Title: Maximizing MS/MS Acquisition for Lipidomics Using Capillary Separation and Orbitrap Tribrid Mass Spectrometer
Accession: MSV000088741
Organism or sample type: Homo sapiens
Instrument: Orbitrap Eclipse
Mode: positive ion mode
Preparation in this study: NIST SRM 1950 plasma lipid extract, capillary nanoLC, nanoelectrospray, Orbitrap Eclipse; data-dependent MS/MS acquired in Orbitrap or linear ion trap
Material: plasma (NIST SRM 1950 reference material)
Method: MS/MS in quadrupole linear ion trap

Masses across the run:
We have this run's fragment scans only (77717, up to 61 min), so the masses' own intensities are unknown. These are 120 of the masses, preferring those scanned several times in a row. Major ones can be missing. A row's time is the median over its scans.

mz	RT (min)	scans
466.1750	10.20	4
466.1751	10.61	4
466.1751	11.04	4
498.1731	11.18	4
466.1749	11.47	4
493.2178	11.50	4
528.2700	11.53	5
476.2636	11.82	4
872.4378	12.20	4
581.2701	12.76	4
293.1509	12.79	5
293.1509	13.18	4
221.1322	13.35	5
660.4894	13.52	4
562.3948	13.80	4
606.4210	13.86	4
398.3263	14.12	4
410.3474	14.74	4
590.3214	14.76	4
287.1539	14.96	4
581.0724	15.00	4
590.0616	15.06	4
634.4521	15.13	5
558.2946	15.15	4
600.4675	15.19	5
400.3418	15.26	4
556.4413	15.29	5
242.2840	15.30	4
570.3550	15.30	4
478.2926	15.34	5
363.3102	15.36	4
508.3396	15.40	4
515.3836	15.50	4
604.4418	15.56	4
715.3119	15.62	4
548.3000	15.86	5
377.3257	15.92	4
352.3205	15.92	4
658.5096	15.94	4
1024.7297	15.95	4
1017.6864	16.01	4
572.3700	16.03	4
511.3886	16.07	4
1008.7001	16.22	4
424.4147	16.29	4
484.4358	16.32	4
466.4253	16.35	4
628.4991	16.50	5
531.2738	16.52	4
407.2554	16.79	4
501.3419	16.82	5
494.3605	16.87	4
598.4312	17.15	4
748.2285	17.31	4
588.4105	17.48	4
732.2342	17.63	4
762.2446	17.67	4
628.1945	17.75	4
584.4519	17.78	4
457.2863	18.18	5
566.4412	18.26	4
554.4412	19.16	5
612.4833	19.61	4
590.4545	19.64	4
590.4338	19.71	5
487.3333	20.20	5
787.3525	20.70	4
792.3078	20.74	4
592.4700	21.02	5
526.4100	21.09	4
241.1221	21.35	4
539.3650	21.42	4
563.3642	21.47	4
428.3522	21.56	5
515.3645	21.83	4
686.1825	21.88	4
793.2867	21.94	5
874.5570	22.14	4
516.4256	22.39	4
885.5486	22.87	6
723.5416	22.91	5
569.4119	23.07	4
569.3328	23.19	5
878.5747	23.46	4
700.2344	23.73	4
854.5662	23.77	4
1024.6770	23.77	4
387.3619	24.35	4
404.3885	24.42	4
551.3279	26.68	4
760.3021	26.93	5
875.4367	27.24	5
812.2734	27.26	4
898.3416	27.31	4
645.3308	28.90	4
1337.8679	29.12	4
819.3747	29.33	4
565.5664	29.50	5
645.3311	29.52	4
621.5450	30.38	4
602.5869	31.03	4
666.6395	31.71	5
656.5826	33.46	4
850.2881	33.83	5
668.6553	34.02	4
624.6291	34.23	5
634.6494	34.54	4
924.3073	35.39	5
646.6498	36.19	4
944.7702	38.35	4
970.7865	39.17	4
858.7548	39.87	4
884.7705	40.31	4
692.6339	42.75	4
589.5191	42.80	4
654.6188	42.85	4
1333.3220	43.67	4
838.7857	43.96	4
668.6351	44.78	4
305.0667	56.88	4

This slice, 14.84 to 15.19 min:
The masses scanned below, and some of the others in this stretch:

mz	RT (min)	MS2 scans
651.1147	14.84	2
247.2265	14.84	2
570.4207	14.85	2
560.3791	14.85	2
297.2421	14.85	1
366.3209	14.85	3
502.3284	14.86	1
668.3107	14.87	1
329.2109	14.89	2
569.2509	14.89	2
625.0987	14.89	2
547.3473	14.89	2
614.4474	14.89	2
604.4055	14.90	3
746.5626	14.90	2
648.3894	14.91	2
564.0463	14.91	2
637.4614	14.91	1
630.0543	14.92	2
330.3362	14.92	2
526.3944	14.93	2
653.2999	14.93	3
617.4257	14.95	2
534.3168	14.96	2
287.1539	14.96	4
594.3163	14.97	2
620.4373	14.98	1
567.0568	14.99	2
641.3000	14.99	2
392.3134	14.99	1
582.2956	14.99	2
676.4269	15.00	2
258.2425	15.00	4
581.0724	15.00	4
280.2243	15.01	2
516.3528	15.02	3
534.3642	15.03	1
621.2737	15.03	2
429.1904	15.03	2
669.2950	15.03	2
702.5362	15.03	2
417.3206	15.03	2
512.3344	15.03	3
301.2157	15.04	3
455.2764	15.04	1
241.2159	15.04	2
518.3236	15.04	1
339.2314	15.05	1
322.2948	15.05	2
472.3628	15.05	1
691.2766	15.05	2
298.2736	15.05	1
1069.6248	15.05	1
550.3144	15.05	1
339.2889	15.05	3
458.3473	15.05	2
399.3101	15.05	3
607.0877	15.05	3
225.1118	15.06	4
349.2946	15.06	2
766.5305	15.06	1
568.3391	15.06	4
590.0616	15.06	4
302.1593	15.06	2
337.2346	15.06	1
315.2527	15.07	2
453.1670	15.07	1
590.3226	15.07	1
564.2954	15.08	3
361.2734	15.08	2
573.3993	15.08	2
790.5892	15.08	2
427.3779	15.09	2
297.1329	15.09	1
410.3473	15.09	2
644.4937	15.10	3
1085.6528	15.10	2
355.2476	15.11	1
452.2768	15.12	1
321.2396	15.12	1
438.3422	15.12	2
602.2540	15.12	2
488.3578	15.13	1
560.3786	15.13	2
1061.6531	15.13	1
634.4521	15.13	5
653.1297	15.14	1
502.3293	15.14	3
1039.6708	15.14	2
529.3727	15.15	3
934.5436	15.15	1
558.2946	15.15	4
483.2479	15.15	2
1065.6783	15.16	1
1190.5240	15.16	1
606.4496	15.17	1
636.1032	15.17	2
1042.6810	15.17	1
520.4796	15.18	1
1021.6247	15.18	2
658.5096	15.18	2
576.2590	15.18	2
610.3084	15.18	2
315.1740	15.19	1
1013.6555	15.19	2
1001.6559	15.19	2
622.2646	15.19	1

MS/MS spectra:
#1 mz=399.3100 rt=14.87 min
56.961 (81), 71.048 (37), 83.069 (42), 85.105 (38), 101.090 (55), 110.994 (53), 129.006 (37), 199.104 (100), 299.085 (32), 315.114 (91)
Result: Tentative composition C23H43O5+. This scan alone may not settle the call. Much of the strong signal is not assigned to this ion.

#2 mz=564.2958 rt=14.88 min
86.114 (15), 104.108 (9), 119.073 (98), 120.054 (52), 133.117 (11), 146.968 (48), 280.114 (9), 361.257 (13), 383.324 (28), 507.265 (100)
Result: Formula candidates: C28H47NNaO7S+ 0.14.

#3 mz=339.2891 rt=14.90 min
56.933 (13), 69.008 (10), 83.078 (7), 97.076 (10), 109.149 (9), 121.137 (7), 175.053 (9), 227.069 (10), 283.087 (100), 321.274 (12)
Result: Unknown.

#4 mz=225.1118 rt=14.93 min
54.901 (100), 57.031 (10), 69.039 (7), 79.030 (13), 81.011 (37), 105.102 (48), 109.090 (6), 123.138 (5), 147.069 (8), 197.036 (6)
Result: The ion is C12H17O4+. This scan alone may not settle the call. Much of the strong signal is not assigned to this ion.

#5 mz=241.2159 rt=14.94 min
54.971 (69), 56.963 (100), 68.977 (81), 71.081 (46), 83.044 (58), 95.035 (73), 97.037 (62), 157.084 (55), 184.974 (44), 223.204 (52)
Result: Losses from the precursor: H2O to 223.204.

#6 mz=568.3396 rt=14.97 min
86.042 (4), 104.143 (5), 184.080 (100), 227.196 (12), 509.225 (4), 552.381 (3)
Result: The ion is C30H51NO7P+. This scan alone may not settle the call.

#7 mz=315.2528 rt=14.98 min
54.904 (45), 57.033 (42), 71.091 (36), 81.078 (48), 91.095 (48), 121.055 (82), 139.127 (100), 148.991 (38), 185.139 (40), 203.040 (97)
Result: Tentative composition C18H35O4+. This scan alone may not settle the call. Much of the strong signal is not assigned to this ion.

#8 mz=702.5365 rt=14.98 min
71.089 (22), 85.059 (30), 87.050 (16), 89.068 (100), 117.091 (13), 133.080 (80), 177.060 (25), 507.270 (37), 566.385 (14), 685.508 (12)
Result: Losses from the precursor: NH3 to 685.508.

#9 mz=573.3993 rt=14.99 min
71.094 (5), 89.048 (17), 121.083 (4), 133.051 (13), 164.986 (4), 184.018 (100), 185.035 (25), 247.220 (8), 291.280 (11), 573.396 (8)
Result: Tentative composition C31H57O9+. This scan alone may not settle the call. Much of the strong signal is not assigned to this ion.

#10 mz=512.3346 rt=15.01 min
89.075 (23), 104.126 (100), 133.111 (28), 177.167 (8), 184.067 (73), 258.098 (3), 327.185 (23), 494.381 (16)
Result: Tentative composition C24H51NO8P+. Much of the strong signal is not assigned to this ion.

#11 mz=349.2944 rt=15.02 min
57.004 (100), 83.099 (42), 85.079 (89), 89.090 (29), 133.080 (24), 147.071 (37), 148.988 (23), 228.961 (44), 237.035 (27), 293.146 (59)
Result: The ion is C19H41O5+. This scan alone may not settle the call. Much of the strong signal is not assigned to this ion.

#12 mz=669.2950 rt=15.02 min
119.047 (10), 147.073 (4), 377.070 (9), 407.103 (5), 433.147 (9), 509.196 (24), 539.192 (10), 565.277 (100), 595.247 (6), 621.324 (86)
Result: No confident match or formula.

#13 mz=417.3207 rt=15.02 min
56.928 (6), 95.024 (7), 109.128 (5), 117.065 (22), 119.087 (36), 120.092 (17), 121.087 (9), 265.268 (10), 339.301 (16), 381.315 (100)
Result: Not annotated.

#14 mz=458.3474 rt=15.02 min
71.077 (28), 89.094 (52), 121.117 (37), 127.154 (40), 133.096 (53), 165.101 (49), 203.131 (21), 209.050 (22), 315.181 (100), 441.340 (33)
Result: The ion is C25H48NO6+. This scan alone may not settle the call. Much of the strong signal is not assigned to this ion.

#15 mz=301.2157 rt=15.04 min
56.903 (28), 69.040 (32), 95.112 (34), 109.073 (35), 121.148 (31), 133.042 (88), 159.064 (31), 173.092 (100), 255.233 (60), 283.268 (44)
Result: Not annotated.

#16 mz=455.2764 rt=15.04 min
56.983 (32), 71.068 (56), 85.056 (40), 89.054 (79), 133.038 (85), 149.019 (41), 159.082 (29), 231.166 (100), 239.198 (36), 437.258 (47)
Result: Unassigned.

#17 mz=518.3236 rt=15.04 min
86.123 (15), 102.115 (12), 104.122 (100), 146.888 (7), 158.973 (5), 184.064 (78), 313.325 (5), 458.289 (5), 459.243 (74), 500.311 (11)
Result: Losses from the precursor: H2O to 500.311. Tentative composition C26H49NO7P+. This scan alone may not settle the call. Much of the strong signal is not assigned to this ion.

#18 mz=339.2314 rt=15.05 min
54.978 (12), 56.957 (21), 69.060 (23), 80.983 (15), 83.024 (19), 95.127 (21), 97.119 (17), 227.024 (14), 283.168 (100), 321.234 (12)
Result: Losses from the precursor: C4H8 to 283.168.

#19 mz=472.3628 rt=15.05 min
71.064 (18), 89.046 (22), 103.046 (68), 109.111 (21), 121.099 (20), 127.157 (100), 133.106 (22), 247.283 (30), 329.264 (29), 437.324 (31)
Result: Losses from the precursor: H2O + NH3 to 437.324.

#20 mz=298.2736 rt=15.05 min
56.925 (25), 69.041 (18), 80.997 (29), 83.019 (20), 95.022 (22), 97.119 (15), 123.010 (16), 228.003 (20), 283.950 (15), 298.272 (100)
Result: Tentative composition C18H36NO2+. Much of the strong signal is not assigned to this ion.

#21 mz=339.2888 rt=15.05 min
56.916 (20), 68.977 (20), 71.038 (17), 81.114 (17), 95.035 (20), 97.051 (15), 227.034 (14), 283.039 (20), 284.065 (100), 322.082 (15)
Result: Unassigned.

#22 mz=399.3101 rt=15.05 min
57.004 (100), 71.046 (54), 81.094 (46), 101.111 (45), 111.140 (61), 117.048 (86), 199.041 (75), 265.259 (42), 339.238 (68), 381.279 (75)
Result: The ion is C23H43O5+. This scan alone may not settle the call. Much of the strong signal is not assigned to this ion.

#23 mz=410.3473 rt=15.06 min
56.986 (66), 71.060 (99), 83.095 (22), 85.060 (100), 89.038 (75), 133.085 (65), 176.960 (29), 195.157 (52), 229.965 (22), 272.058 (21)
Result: The ion is C21H48NO6+. This scan alone may not settle the call. Much of the strong signal is not assigned to this ion.

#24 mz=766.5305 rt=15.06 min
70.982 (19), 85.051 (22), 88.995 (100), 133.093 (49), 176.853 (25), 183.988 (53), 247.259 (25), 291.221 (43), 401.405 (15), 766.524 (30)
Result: Tentative composition C39H76NO13+. This scan alone may not settle the call.

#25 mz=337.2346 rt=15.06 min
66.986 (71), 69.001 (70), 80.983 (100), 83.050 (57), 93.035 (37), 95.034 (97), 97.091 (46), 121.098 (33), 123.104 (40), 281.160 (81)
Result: Tentative composition C18H34NaO4+. Another ion of the same compound would help confirm this.

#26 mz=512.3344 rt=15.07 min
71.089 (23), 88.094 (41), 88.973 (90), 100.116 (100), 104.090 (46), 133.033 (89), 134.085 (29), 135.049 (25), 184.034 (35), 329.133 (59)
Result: Tentative composition C24H51NO8P+. This scan alone may not settle the call. Much of the strong signal is not assigned to this ion.

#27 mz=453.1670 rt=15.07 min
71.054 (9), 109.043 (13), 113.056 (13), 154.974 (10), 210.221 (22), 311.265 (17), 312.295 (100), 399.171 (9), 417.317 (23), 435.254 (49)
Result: Unassigned.

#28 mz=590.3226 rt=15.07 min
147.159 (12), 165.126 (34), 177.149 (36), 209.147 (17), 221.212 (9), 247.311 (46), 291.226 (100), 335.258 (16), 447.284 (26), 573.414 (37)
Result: Tentative composition C30H50NNaO7P+. Another ion of the same compound would help confirm this.

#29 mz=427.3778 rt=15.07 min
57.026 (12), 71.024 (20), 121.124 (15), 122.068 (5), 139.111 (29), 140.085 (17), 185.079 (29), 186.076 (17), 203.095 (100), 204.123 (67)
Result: Tentative composition C26H51O4+. This scan alone may not settle the call. Much of the strong signal is not assigned to this ion.

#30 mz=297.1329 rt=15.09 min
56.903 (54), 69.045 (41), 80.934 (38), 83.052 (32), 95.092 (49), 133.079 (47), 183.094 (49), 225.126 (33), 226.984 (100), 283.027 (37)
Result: Unknown.

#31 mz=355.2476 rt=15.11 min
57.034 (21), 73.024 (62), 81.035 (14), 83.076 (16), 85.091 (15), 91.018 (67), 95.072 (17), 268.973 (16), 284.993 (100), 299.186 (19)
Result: Tentative composition C20H35O5+. Much of the strong signal is not assigned to this ion.

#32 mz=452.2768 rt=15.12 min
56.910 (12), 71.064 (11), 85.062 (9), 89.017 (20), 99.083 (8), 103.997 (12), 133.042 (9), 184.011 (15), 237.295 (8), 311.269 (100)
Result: Tentative composition C21H43NO7P+. This scan alone may not settle the call.

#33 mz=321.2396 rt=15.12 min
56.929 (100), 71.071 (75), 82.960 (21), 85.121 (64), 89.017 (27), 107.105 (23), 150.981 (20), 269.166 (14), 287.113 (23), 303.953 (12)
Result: Unassigned.

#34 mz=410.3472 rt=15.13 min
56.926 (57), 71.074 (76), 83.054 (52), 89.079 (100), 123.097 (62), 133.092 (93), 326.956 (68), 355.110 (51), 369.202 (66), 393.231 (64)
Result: Tentative composition C21H48NO6+. This scan alone may not settle the call. Much of the strong signal is not assigned to this ion.

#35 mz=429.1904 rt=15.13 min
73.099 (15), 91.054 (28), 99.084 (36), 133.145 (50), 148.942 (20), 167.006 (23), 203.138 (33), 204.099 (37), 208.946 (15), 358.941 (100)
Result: No confident match or formula.

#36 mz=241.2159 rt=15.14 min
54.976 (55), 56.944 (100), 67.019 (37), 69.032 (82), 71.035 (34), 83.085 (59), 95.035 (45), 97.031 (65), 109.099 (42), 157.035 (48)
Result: No annotation.

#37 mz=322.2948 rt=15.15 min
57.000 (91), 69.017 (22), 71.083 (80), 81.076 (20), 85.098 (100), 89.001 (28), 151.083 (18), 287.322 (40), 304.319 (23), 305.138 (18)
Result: Unknown.

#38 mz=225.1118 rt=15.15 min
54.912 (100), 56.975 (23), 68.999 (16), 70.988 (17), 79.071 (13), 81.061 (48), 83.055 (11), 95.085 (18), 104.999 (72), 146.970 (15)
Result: The ion is C12H17O4+. This scan alone may not settle the call.

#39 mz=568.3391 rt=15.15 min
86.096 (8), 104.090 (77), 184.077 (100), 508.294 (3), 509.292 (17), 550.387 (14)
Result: Tentative composition C30H51NO7P+.

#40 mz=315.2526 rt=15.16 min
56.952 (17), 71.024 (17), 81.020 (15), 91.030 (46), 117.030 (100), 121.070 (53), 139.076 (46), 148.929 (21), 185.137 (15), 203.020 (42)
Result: Tentative composition C18H35O4+. This scan alone may not settle the call. Much of the strong signal is not assigned to this ion.

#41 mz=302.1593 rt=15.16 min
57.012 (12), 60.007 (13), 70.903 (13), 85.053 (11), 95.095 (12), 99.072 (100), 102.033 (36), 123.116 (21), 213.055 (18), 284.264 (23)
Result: Tentative composition C14H24NO6+. Another ion of the same compound would help confirm this. Much of the strong signal is not assigned to this ion.

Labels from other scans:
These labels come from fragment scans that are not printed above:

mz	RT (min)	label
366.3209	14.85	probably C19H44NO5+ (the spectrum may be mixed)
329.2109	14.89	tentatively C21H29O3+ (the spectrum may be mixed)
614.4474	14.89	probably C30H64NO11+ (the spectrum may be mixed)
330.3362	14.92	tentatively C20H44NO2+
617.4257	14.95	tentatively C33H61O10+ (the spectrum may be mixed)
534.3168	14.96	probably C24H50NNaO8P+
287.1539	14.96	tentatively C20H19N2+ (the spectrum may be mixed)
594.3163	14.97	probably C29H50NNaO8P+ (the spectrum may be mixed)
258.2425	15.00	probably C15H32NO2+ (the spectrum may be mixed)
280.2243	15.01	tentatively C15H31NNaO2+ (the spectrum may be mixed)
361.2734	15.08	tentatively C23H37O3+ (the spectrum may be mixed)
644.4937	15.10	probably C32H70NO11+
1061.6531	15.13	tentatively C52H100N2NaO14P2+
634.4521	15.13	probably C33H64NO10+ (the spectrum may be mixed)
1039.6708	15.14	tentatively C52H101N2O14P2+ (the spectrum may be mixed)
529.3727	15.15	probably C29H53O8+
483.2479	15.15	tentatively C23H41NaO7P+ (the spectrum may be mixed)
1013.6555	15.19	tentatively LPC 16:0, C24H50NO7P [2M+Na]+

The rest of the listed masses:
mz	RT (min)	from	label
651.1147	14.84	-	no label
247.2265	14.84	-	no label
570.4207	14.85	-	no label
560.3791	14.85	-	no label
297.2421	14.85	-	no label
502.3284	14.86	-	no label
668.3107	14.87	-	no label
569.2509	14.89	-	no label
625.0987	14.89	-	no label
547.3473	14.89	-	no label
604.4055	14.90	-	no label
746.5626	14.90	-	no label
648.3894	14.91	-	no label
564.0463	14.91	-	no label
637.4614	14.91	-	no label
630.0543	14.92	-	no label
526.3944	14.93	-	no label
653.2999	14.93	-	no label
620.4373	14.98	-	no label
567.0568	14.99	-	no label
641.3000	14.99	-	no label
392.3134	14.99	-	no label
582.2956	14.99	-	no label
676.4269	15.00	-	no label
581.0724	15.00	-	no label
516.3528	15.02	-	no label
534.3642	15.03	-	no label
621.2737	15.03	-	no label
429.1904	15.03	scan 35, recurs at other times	no label (perhaps background, or a peak's tail)
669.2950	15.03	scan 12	no label
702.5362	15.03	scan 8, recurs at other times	no label (perhaps background, or a peak's tail)
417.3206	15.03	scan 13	no label
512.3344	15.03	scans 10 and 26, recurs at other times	tentatively C24H51NO8P+ (the spectrum may be mixed) (perhaps background, or a peak's tail)
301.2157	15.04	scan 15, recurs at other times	no label (perhaps background, or a peak's tail)
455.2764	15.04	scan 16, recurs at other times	no label (perhaps background, or a peak's tail)
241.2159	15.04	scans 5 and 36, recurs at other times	no label (perhaps background, or a peak's tail)
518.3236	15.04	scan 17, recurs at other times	tentatively C26H49NO7P+ (the spectrum may be mixed) (perhaps background, or a peak's tail)
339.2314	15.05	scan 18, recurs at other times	no label (perhaps background, or a peak's tail)
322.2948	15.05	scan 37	no label
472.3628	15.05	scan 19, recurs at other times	no label (perhaps background, or a peak's tail)
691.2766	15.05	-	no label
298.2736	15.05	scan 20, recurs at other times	tentatively C18H36NO2+ (the spectrum may be mixed) (perhaps background, or a peak's tail)
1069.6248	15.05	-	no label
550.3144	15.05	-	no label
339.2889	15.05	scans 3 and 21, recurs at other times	no label (perhaps background, or a peak's tail)
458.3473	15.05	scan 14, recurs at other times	probably C25H48NO6+ (the spectrum may be mixed) (perhaps background, or a peak's tail)
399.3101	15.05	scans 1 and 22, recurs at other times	tentatively C23H43O5+ (the spectrum may be mixed) (perhaps background, or a peak's tail)
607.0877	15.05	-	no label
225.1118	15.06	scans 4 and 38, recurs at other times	probably C12H17O4+ (the spectrum may be mixed) (perhaps background, or a peak's tail)
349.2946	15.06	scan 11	probably C19H41O5+ (the spectrum may be mixed)
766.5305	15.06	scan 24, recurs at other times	tentatively C39H76NO13+ (perhaps background, or a peak's tail)
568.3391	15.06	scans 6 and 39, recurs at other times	probably C30H51NO7P+ (perhaps background, or a peak's tail)
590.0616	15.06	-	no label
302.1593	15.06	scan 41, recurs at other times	tentatively C14H24NO6+ (the spectrum may be mixed) (perhaps background, or a peak's tail)
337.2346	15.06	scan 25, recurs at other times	tentatively C18H34NaO4+ (perhaps background, or a peak's tail)
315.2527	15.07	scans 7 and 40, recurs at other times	tentatively C18H35O4+ (the spectrum may be mixed) (perhaps background, or a peak's tail)
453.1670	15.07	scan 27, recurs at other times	no label (perhaps background, or a peak's tail)
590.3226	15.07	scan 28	tentatively C30H50NNaO7P+
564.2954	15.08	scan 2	no label
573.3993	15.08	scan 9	tentatively C31H57O9+ (the spectrum may be mixed)
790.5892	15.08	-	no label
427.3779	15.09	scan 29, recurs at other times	tentatively C26H51O4+ (the spectrum may be mixed) (perhaps background, or a peak's tail)
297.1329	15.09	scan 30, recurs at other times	no label (perhaps background, or a peak's tail)
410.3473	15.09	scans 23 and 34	probably C21H48NO6+ (the spectrum may be mixed)
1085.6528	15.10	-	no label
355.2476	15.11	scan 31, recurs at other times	tentatively C20H35O5+ (the spectrum may be mixed) (perhaps background, or a peak's tail)
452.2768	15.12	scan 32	tentatively C21H43NO7P+
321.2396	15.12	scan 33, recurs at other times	no label (perhaps background, or a peak's tail)
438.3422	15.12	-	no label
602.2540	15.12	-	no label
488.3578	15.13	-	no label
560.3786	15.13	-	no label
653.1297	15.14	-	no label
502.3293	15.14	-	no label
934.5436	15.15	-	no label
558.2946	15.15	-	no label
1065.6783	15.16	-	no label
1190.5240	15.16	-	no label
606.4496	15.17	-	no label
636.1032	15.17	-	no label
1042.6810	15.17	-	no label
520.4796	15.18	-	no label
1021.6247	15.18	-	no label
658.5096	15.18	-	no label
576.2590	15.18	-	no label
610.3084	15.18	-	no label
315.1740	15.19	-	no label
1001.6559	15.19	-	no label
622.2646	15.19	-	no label